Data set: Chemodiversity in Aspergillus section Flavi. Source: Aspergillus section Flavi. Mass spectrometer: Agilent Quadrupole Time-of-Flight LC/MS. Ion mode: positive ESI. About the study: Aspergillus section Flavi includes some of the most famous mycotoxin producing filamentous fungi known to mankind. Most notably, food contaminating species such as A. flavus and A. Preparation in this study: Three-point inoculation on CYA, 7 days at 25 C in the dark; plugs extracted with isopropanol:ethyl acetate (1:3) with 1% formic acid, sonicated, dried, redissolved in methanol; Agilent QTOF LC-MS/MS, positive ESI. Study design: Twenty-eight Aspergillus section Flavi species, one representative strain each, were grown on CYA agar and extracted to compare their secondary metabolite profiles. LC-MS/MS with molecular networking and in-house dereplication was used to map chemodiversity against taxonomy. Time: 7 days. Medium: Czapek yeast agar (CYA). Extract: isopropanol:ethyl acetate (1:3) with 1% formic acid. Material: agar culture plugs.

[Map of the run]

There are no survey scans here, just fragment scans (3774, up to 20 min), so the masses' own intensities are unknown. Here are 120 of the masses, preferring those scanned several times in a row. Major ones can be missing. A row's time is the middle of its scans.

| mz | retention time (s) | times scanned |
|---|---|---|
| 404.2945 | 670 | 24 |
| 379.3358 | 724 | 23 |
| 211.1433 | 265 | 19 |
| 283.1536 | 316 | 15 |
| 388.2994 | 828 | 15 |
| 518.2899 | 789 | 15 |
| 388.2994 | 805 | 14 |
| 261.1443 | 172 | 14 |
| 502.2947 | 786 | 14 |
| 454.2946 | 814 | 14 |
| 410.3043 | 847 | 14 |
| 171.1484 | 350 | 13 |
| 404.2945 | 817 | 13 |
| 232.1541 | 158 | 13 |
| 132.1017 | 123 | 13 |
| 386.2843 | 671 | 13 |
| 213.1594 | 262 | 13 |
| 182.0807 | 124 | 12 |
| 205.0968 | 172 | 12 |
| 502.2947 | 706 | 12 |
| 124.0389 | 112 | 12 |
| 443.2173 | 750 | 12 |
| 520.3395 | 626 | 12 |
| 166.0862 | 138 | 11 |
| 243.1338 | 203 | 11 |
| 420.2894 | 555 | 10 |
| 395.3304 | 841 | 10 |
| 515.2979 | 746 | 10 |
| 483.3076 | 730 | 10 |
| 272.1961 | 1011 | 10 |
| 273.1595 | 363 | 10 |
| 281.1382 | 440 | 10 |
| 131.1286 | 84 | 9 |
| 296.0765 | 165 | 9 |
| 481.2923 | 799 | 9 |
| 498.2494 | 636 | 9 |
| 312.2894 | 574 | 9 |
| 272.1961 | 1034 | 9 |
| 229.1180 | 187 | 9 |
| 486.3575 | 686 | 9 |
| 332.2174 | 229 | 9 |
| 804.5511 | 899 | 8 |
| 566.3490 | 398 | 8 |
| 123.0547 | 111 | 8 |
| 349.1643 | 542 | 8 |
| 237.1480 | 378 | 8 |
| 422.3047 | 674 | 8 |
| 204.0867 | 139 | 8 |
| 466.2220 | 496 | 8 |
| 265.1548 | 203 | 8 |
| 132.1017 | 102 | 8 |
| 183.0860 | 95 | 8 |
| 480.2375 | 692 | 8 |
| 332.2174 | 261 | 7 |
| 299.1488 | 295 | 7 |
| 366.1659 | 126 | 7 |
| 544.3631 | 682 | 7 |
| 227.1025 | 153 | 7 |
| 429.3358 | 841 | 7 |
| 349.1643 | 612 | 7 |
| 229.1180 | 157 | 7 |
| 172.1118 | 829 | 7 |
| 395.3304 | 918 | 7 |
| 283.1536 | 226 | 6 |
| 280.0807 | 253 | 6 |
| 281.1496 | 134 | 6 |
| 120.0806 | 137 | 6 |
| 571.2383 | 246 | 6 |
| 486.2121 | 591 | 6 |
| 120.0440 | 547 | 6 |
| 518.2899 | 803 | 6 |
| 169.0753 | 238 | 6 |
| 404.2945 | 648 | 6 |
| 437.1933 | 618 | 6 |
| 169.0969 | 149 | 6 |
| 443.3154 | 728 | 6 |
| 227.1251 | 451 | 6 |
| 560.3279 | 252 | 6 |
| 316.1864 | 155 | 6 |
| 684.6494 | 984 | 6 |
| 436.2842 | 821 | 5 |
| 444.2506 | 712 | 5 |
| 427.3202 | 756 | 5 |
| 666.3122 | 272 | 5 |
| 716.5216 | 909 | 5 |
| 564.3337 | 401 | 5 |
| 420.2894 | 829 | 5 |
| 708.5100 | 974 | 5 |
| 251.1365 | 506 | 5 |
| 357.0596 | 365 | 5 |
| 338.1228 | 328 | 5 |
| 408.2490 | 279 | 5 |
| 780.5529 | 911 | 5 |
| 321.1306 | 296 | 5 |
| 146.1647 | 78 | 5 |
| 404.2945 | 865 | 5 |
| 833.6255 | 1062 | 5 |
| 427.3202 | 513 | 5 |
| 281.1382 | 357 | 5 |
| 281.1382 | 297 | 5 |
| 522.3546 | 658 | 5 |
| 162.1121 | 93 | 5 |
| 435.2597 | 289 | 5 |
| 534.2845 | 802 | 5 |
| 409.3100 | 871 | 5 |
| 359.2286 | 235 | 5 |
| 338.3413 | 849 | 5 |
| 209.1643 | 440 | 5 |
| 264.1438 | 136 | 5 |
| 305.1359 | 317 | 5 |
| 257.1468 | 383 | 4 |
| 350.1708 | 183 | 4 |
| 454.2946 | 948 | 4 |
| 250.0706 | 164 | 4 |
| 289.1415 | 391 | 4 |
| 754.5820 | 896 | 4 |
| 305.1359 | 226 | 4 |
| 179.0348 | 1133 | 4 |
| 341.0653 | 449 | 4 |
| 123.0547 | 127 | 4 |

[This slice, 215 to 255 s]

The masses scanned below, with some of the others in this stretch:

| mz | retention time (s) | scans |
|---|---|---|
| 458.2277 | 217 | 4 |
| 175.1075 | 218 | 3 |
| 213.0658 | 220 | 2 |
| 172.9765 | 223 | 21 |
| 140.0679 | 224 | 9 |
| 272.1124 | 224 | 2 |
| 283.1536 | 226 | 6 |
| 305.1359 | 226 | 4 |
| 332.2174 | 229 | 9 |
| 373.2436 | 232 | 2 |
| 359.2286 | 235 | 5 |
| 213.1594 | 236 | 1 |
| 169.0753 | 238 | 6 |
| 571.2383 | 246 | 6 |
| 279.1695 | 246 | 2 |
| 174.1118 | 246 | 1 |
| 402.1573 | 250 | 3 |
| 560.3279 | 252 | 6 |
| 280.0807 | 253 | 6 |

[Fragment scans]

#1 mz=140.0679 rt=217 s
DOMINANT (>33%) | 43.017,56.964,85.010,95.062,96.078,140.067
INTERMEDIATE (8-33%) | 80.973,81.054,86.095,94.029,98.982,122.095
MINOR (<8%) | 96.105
Ion formula probably C5H11NNaO2+. A better scan would help confirm this. Much of the strong signal is not assigned to this ion.

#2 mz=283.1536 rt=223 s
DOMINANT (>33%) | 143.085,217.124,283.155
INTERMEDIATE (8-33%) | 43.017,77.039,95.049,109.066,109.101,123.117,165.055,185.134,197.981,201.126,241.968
C15H23O5+; most likely C15H22O5 as [M+H]+. No structure assigned.

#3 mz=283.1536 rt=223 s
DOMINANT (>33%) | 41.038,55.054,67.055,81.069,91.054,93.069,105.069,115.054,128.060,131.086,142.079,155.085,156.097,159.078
The ion is C15H23O5+. Confidence 1.00. Likely class: Prenol lipids.
Peaks:
41.038: C3H5+
55.054: C4H7+
67.055: C5H7+
81.069: C6H9+
91.054: C7H7+
93.069: C7H9+
115.054: C9H7+
131.086: C10H11+
155.085: C12H11+

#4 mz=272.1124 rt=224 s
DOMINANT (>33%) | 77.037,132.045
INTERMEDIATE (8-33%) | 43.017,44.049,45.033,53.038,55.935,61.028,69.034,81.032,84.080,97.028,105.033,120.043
[M+H]+ of C12H17NO6; best candidate, uncertain: O=C(O)c1ccccc1NCC(O)C(O)C(O)CO. Confidence 0.68. Likely class: Benzene and substituted derivatives.
Possible structures for C12H17NO6 [M+H]+ (probability):
O=C(O)c1ccccc1NCC(O)C(O)C(O)CO, p=68%
none of these, p=32%
Peaks:
44.049: C2H6N+
45.033: C2H5O+
53.038: C4H5+
61.028: C2H5O2+
69.034: C4H5O+
84.080: C5H10N+
97.028: C5H5O2+
105.033: C7H5O+
132.045: C8H6NO+

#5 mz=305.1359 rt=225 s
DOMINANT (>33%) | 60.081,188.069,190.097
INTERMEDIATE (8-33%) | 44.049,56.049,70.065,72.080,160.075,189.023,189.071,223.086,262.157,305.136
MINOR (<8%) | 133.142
Comes out with scan 2, and together they fit one molecule, C15H22O5, as [M+H]+ there and [M+Na]+ here. From this scan alone: Fragments with one fitting formula: 72.080 C4H10N+, 70.065 C4H8N+, 60.081 C3H10N+, 56.049 C3H6N+, 44.049 C2H6N+. Formula: undetermined. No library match.

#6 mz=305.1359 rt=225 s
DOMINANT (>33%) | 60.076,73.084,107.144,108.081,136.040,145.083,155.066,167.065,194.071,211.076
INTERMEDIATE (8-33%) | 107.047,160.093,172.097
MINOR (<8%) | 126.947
Comes out with scan 2, and together they fit one molecule, C15H22O5, as [M+H]+ there and [M+Na]+ here. That would make the ion C15H22NaO5+.

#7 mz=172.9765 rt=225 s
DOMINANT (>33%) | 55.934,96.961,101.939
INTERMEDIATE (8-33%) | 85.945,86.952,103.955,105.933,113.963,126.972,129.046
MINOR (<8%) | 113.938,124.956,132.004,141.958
Likely inorganic or metal-containing ion. Confidence 0.80.

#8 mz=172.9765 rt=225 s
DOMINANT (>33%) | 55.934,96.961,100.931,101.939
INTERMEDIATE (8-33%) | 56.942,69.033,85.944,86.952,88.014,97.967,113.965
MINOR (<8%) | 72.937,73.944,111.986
Likely inorganic or metal-containing ion. Confidence 0.80.

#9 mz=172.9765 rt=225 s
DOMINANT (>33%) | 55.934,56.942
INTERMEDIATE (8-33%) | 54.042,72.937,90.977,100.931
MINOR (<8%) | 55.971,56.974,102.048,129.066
Likely inorganic or metal-containing ion. Confidence 0.80.

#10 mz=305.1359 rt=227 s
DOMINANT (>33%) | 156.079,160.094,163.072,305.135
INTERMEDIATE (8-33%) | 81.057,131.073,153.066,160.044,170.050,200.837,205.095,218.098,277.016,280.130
Appears at about the same time as scan 2, and together they fit one molecule, C15H22O5, as [M+H]+ there and [M+Na]+ here. That would make the ion C15H22NaO5+.

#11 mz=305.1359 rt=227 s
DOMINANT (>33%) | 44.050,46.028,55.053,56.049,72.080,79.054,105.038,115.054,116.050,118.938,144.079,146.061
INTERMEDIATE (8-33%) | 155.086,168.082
Appears at about the same time as scan 2, and the two masses fit one molecule, C15H22O5, as [M+H]+ there and [M+Na]+ here. Without that clue: Fragments with one fitting formula: 115.054 C9H7+, 79.054 C6H7+, 72.080 C4H10N+, 56.049 C3H6N+, 55.053 C4H7+. Formula: undetermined. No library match.

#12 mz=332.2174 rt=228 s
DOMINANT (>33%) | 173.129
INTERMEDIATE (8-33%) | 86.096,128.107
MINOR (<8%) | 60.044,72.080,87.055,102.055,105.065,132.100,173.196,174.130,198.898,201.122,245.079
C15H30N3O5+; most likely C15H29N3O5 as [M+H]+. No structure assigned. Confidence 1.00. Likely class: Carboxylic acids and derivatives.
Possible structures for C15H29N3O5 [M+H]+ (probability):
Ser-Ile-Ile, CCC(C)C(NC(=O)C(NC(=O)C(N)CO)C(C)CC)C(=O)O, p=16%
Ser-Ile-Leu, CCC(C)C(NC(=O)C(N)CO)C(=O)NC(CC(C)C)C(=O)O, p=10%
Ser-Leu-Leu, CC(C)CC(NC(=O)C(CC(C)C)NC(=O)C(N)CO)C(=O)O, p=4%
Ser-Leu-Ile, CCC(C)C(NC(=O)C(CC(C)C)NC(=O)C(N)CO)C(=O)O, p=4%
none of these, p=66%
Peaks:
60.044: C2H6NO+
86.096: C5H12N+
87.055: C3H7N2O+
128.107: C7H14NO+
173.129: C8H17N2O2+

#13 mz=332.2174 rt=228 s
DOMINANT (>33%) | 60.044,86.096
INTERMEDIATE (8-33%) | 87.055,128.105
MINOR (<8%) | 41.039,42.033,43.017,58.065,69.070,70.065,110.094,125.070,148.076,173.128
C15H30N3O5+; most likely C15H29N3O5 as [M+H]+. No structure assigned. Confidence 1.00. Likely class: Carboxylic acids and derivatives.
Peaks:
41.039: C3H5+
60.044: C2H6NO+
69.070: C5H9+
86.096: C5H12N+
87.055: C3H7N2O+
148.076: C9H10NO+

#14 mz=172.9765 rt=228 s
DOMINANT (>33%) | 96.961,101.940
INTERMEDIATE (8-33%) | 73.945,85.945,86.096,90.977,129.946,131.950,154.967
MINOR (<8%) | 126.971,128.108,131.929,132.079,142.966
Likely inorganic or metal-containing ion. Confidence 0.80.

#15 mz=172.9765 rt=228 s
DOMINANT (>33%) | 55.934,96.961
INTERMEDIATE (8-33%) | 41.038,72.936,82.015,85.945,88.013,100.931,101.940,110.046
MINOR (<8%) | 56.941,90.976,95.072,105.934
Likely inorganic or metal-containing ion. Confidence 0.80.

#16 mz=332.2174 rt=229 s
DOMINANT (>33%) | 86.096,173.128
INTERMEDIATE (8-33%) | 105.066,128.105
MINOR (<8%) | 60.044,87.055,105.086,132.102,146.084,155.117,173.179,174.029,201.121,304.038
C15H30N3O5+; most likely C15H29N3O5 as [M+H]+. No structure assigned. Confidence 0.99. Likely class: Carboxylic acids and derivatives.
Possible structures for C15H29N3O5 [M+H]+ (probability):
Ser-Ile-Ile, CCC(C)C(NC(=O)C(NC(=O)C(N)CO)C(C)CC)C(=O)O, p=16%
Ser-Ile-Leu, CCC(C)C(NC(=O)C(N)CO)C(=O)NC(CC(C)C)C(=O)O, p=10%
Ser-Leu-Leu, CC(C)CC(NC(=O)C(CC(C)C)NC(=O)C(N)CO)C(=O)O, p=4%
Ser-Leu-Ile, CCC(C)C(NC(=O)C(CC(C)C)NC(=O)C(N)CO)C(=O)O, p=4%
none of these, p=66%
Peaks:
60.044: C2H6NO+
86.096: C5H12N+
87.055: C3H7N2O+
105.066: C3H9N2O2+
132.102: C6H14NO2+
173.128: C8H17N2O2+

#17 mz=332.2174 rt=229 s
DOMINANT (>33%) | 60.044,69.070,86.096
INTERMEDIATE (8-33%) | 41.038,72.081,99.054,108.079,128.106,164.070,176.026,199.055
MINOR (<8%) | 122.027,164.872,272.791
[M+H]+ of C15H29N3O5; a weak lead is Ser-Leu-Ile, CCC(C)C(NC(=O)C(CC(C)C)NC(=O)C(N)CO)C(=O)O or something close to it. Confidence 0.50. Likely class: Carboxylic acids and derivatives.
Peaks:
41.038: C3H5+
60.044: C2H6NO+
69.070: C5H9+
72.081: C4H10N+
86.096: C5H12N+
99.054: C4H7N2O+
128.106: C7H14NO+
164.070: C9H10NO2+

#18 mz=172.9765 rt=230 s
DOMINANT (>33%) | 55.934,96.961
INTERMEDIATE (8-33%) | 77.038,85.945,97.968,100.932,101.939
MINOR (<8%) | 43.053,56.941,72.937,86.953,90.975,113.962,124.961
Likely inorganic or metal-containing ion. Confidence 0.80.

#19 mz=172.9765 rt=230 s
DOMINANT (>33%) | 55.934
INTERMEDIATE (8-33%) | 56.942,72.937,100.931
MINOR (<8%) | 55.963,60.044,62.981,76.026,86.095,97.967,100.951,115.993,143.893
Likely inorganic or metal-containing ion. Confidence 0.80.

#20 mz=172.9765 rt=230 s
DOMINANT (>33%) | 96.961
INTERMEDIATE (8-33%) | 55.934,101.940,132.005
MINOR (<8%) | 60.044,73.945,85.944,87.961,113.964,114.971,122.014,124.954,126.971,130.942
Likely inorganic or metal-containing ion. Confidence 0.80.

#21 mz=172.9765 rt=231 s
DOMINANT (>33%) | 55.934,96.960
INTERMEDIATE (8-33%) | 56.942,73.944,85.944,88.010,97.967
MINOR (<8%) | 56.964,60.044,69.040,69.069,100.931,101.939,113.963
Likely inorganic or metal-containing ion. Confidence 0.80.

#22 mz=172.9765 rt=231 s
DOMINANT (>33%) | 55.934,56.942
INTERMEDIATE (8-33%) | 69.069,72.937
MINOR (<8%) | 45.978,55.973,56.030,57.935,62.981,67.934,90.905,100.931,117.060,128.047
Likely inorganic or metal-containing ion. Confidence 0.80.

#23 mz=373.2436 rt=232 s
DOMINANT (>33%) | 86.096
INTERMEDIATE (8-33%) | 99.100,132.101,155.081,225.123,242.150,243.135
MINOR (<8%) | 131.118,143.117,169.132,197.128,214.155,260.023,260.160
[M+H]+ of C17H32N4O5; a weak lead is Gln-Leu-Ile, CCC(C)C(NC(=O)C(CC(C)C)NC(=O)C(N)CCC(N)=O)C(=O)O or something close to it. Confidence 0.51.
Peaks:
86.096: C5H12N+
131.118: C6H15N2O+
132.101: C6H14NO2+
143.117: C7H15N2O+
155.081: C7H11N2O2+
197.128: C10H17N2O2+
214.155: C10H20N3O2+
225.123: C11H17N2O3+
243.135: C14H17N3O+•
260.160: C11H22N3O4+

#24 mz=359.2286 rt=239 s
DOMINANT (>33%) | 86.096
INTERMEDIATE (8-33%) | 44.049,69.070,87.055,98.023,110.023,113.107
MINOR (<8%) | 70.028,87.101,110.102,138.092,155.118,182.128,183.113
Ion formula probably C16H31N4O5+. Confidence 0.58.
Possible structures for C16H30N4O5 [M+H]+ (probability):
Leu-Asn-Leu, CC(C)CC(N)C(=O)NC(CC(N)=O)C(=O)NC(CC(C)C)C(=O)O, p=14%
Ile-Asn-Leu, CCC(C)C(N)C(=O)NC(CC(N)=O)C(=O)NC(CC(C)C)C(=O)O, p=7%
Ile-Leu-Asn, CCC(C)C(N)C(=O)NC(CC(C)C)C(=O)NC(CC(N)=O)C(=O)O, p=6%
Ile-Asn-Ile, CCC(C)C(N)C(=O)NC(CC(N)=O)C(=O)NC(C(=O)O)C(C)CC, p=6%
Leu-Asn-Ile, CCC(C)C(NC(=O)C(CC(N)=O)NC(=O)C(N)CC(C)C)C(=O)O, p=5%
none of these, p=62%
Peaks:
44.049: C2H6N+
69.070: C5H9+
86.096: C5H12N+
87.055: C3H7N2O+
98.023: C4H4NO2+
110.023: C5H4NO2+
113.107: C6H13N2+
155.118: C8H15N2O+
182.128: C9H16N3O+
183.113: C9H15N2O2+

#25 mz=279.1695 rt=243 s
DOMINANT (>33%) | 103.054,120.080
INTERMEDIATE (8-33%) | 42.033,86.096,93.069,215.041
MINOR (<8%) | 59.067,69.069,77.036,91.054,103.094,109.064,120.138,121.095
[M+H]+ of C15H22N2O3; a weak lead is 2-[[(2S)-2-amino-3-phenylpropanoyl]amino]hexanoic acid, CCCCC(NC(=O)C(N)Cc1ccccc1)C(=O)O or something close to it. Confidence 0.52. Likely class: Carboxylic acids and derivatives.
Peaks:
42.033: C2H4N+
86.096: C5H12N+
91.054: C7H7+
93.069: C7H9+
103.054: C8H7+
120.080: C8H10N+

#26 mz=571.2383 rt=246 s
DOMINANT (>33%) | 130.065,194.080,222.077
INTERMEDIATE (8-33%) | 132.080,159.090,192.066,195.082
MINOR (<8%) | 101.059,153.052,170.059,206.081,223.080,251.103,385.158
C28H35N4O9+; most likely C28H34N4O9 as [M+H]+. No structure assigned. Confidence 0.94. Likely class: Carboxylic acids and derivatives.
Possible structures for C28H34N4O9 [M+H]+ (probability):
TMC-2A, COc1c(O)cc2c(c1O)CN(C(=O)C(N)Cc1c[nH]c3ccccc13)C(C(=O)NC(CC(CO)CO)C(=O)O)C2, p=50%
COc1cc2c(c(O)c1O)CC(C(=O)NC(CC(CO)CO)C(=O)O)N(C(=O)C(N)Cc1c[nH]c3ccccc13)C2 (in silico), p=4%
none of these, p=46%
Peaks:
101.059: C5H9O2+
130.065: C9H8N+
132.080: C9H10N+
170.059: C11H8NO+
192.066: C10H10NO3+
194.080: C10H12NO3+
206.081: C11H12NO3+
222.077: C11H12NO4+
251.103: C12H15N2O4+
385.158: C17H25N2O8+

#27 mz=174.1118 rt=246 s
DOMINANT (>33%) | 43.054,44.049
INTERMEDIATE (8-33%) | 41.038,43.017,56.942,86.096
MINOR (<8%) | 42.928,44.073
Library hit: N-acetyl-l-leucine; C8H15NO3; [M+H]+; C(C(C)C)C(N=C(C)O)C(=O)O. No standard was run, so an isomer is possible. Compound class: Organic acids and derivatives / Carboxylic acids and derivatives.
Peaks:
41.038: C3H5+
43.017: C2H3O+
43.054: C3H7+
44.049: C2H6N+
86.096: C5H12N+

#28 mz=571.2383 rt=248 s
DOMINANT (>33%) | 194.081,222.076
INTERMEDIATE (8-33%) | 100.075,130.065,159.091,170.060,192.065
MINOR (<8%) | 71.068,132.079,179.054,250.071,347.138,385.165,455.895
C28H35N4O9+; most likely C28H34N4O9 as [M+H]+. No structure assigned. Confidence 0.93. Likely class: Carboxylic acids and derivatives.
Possible structures for C28H34N4O9 [M+H]+ (probability):
TMC-2A, COc1c(O)cc2c(c1O)CN(C(=O)C(N)Cc1c[nH]c3ccccc13)C(C(=O)NC(CC(CO)CO)C(=O)O)C2, p=50%
COc1cc2c(c(O)c1O)CC(C(=O)NC(CC(CO)CO)C(=O)O)N(C(=O)C(N)Cc1c[nH]c3ccccc13)C2 (in silico), p=4%
none of these, p=46%
Peaks:
100.075: C5H10NO+
130.065: C9H8N+
159.091: C10H11N2+
170.060: C11H8NO+
179.054: C6H11O6+
192.065: C10H10NO3+
194.081: C10H12NO3+
222.076: C11H12NO4+
250.071: C12H12NO5+
347.138: C21H19N2O3+

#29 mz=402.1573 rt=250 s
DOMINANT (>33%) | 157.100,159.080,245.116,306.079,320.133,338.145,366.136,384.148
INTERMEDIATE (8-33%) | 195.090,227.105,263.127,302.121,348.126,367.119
Ion formula probably C18H28NO7S+. Confidence 0.67.
Peaks:
159.080: C11H11O+
245.116: C15H17O3+
263.127: C15H19O4+
302.121: C17H20NO2S+
306.079: C15H16NO4S+
320.133: C17H22NO3S+
348.126: C18H22NO4S+
366.136: C18H24NO5S+
367.119: C18H23O6S+
384.148: C18H26NO6S+

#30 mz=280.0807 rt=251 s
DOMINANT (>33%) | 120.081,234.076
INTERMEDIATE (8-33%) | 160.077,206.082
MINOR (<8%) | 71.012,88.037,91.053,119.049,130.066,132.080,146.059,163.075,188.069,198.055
C13H14NO6+; most likely C13H13NO6 as [M+H]+. No structure assigned. Confidence 0.96. Likely class: Carboxylic acids and derivatives.
Possible structures for C13H13NO6 [M+H]+ (probability):
O=C(O)C(Cc1ccccc1)NC(=O)C1OC1C(=O)O, p=48%
none of these, p=52%
Peaks:
71.012: C3H3O2+
91.053: C7H7+
119.049: C8H7O+
120.081: C8H10N+
146.059: C9H8NO+
198.055: C12H8NO2+
206.082: C11H12NO3+
234.076: C12H12NO4+

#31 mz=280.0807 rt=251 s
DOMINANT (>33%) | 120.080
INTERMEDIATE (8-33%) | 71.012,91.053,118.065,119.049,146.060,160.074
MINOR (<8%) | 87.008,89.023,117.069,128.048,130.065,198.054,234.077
C13H14NO6+; most likely C13H13NO6 as [M+H]+. No structure assigned. Confidence 0.84. Likely class: Carboxylic acids and derivatives.
Possible structures for C13H13NO6 [M+H]+ (probability):
O=C(O)C(Cc1ccccc1)NC(=O)C1OC1C(=O)O, p=39%
O=C(CC(=O)C(=O)O)NC(Cc1ccccc1)C(=O)O (in silico), p=3%
none of these, p=58%
Peaks:
71.012: C3H3O2+
87.008: C3H3O3+
89.023: C3H5O3+
91.053: C7H7+
117.069: C9H9+
118.065: C8H8N+
119.049: C8H7O+
120.080: C8H10N+
130.065: C9H8N+
146.060: C9H8NO+
198.054: C12H8NO2+
234.077: C12H12NO4+

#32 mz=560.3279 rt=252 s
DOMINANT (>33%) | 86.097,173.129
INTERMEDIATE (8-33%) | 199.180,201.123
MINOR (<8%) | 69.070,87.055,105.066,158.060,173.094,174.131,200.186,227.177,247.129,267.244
[M+H]+ of C25H45N5O9; a weak lead is CCC(C)C(NC(=O)C(CC(C)C)NC(=O)C(N)CO)C(=O)NC(CC(=O)O)C(=O)NC(CC(C)C)C(=O)O or something close to it. Confidence 0.52.
Peaks:
86.097: C5H12N+
199.180: C11H23N2O+
201.123: C9H17N2O3+

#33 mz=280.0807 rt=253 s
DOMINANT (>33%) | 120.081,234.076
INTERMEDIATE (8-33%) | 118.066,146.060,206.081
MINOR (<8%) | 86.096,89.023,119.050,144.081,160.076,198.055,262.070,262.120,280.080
C13H14NO6+; most likely C13H13NO6 as [M+H]+. No structure assigned. Confidence 0.95. Likely class: Carboxylic acids and derivatives.
Possible structures for C13H13NO6 [M+H]+ (probability):
O=C(O)C(Cc1ccccc1)NC(=O)C1OC1C(=O)O, p=48%
none of these, p=52%
Peaks:
118.066: C8H8N+
120.081: C8H10N+
146.060: C9H8NO+
206.081: C11H12NO3+
234.076: C12H12NO4+
280.080: precursor

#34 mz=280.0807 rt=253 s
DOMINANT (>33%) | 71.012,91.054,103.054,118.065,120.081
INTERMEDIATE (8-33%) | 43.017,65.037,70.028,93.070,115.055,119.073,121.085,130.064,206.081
C13H14NO6+; most likely C13H13NO6 as [M+H]+. No structure assigned. Confidence 0.81. Likely class: Carboxylic acids and derivatives. A better scan would help confirm this.
Possible structures for C13H13NO6 [M+H]+ (probability):
O=C(O)C(Cc1ccccc1)NC(=O)C1OC1C(=O)O, p=35%
O=C(CC(=O)C(=O)O)NC(Cc1ccccc1)C(=O)O (in silico), p=3%
none of these, p=62%
Peaks:
43.017: C2H3O+
70.028: C3H4NO+
71.012: C3H3O2+
91.054: C7H7+
93.070: C7H9+
103.054: C8H7+
115.055: C9H7+
118.065: C8H8N+
119.073: C8H9N+•
120.081: C8H10N+
130.064: C9H8N+
206.081: C11H12NO3+

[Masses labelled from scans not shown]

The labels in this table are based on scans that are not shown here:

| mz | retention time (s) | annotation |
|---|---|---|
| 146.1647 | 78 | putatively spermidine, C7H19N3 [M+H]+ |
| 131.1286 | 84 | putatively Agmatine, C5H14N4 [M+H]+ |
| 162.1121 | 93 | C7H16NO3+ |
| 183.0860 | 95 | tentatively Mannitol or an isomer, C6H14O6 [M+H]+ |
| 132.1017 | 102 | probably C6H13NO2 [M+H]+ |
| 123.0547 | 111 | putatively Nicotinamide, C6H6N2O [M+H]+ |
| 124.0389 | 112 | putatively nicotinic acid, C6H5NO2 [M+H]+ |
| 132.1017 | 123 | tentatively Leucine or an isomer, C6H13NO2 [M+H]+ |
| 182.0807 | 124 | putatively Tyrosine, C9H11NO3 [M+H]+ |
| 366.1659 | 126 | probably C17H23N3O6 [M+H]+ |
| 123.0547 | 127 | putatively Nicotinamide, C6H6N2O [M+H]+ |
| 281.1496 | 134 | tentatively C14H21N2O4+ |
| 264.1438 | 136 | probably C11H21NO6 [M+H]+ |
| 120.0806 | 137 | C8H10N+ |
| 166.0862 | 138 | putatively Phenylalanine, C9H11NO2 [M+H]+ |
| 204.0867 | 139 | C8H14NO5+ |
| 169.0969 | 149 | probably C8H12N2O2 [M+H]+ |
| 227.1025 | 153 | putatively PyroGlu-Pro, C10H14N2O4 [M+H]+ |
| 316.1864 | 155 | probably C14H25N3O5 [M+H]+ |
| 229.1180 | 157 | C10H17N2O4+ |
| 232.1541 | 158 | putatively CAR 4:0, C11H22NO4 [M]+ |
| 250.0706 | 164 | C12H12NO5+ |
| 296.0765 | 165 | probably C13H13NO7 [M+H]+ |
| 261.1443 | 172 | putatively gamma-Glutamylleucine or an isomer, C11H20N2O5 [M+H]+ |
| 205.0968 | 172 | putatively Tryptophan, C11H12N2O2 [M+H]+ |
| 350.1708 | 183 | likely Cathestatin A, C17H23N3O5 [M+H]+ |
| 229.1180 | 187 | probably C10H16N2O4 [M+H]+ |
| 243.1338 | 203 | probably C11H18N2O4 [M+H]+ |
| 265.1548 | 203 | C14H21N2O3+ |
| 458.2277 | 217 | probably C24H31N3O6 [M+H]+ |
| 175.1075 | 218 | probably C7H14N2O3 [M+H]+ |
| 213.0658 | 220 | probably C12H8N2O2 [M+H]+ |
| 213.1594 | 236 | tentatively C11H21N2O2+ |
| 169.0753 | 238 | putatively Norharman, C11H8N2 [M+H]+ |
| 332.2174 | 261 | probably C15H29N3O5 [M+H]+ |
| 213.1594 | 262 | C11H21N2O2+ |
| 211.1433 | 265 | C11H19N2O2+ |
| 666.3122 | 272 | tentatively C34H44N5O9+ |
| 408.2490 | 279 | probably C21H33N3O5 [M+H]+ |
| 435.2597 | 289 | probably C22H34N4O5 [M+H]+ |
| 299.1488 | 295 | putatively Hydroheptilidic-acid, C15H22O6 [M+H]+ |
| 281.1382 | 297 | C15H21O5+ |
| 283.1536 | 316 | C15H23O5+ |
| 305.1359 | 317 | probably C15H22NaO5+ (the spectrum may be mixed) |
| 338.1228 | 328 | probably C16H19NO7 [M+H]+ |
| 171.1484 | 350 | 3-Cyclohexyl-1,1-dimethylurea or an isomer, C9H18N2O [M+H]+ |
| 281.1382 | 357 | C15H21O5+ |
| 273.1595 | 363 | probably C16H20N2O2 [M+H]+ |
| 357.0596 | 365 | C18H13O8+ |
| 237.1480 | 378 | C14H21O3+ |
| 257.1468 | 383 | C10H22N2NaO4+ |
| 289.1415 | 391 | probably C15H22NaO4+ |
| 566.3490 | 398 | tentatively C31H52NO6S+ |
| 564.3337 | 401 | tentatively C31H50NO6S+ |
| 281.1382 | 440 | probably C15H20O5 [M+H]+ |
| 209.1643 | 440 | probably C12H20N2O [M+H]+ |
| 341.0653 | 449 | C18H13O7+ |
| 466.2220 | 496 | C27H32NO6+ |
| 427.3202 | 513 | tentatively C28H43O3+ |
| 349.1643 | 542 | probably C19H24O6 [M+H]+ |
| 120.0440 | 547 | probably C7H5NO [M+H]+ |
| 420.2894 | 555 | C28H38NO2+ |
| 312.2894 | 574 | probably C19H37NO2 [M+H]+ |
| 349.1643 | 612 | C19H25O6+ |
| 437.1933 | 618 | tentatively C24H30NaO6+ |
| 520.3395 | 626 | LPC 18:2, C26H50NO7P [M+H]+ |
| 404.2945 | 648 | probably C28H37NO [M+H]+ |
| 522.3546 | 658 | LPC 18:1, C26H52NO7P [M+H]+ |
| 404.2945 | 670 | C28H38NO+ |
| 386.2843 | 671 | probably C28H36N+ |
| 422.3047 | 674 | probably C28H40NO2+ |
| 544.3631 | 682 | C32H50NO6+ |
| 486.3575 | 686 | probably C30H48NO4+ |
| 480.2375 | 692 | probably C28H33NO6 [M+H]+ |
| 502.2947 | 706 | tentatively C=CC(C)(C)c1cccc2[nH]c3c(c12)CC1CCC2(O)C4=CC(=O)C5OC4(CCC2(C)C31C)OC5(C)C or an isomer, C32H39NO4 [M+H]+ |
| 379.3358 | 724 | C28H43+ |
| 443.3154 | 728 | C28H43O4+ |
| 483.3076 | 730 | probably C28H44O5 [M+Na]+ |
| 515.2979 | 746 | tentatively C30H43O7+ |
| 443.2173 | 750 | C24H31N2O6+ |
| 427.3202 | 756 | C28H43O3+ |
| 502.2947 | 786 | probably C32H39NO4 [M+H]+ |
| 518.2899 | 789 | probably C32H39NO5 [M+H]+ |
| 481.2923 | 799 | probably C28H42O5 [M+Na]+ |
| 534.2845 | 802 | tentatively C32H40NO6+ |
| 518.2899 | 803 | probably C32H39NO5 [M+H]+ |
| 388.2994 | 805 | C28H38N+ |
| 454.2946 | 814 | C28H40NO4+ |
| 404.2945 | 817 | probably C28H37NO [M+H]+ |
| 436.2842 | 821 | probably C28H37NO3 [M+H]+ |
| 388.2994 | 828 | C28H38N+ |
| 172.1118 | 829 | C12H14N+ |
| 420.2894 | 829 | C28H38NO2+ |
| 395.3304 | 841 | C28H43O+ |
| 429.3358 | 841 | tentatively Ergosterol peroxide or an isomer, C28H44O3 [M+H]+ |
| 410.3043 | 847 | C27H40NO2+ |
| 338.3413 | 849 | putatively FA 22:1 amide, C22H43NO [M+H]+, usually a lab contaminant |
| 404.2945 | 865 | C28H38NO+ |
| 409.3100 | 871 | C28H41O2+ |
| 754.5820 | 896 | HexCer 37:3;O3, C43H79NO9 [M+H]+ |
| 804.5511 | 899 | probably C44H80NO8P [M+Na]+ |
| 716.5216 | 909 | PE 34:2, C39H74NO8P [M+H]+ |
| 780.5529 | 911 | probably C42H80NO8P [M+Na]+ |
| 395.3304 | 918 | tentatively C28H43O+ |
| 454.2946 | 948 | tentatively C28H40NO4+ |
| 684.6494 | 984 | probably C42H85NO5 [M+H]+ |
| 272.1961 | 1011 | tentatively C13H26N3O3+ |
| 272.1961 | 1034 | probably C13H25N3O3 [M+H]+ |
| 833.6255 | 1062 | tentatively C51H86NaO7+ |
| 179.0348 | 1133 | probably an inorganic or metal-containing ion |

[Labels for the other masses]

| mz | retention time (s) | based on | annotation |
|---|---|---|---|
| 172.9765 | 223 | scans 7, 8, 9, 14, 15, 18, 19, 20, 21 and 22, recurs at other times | probably an inorganic or metal-containing ion (perhaps background, or a peak's tail) |
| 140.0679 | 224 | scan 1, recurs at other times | tentatively C5H11NNaO2+ (the spectrum may be mixed) (perhaps background, or a peak's tail) |
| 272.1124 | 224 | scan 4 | tentatively O=C(O)c1ccccc1NCC(O)C(O)C(O)CO, C12H17NO6 [M+H]+ |
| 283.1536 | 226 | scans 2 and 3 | probably C15H22O5 [M+H]+ |
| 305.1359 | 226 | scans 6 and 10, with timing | probably [M+Na]+ of the molecule that gives 283.1536 (C15H22O5) |
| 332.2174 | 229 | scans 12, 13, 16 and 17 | tentatively Ser-Leu-Ile or an isomer, C15H29N3O5 [M+H]+ |
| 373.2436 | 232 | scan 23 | tentatively Gln-Leu-Ile or an isomer, C17H32N4O5 [M+H]+ |
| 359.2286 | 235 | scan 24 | tentatively C16H31N4O5+ |
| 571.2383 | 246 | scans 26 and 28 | probably C28H34N4O9 [M+H]+ |
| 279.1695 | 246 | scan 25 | tentatively 2-[[(2S)-2-amino-3-phenylpropanoyl]amino]hexanoic acid or an isomer, C15H22N2O3 [M+H]+ |
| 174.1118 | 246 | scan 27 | putatively N-acetyl-l-leucine or an isomer, C8H15NO3 [M+H]+ |
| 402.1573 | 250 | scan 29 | tentatively C18H28NO7S+ |
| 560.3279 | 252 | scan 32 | tentatively CCC(C)C(NC(=O)C(CC(C)C)NC(=O)C(N)CO)C(=O)NC(CC(=O)O)C(=O)NC(CC(C)C)C(=O)O or an isomer, C25H45N5O9 [M+H]+ |
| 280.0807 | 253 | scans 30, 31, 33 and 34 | probably C13H13NO6 [M+H]+ |
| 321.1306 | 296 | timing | probably [M+Na]+ of the molecule that gives 299.1488 (putatively Hydroheptilidic-acid) |
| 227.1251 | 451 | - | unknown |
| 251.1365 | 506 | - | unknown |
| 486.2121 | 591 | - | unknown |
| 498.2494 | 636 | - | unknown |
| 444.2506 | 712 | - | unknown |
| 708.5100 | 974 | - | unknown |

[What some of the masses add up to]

- At 226 s, 2 masses probably come from one molecule, C15H22O5: 283.1536 [M+H]+ and 305.1359 [M+Na]+.
- At 295 s, 2 masses probably come from one molecule, putatively Hydroheptilidic-acid (C15H22O6): 299.1488 [M+H]+ and 321.1306 [M+Na]+.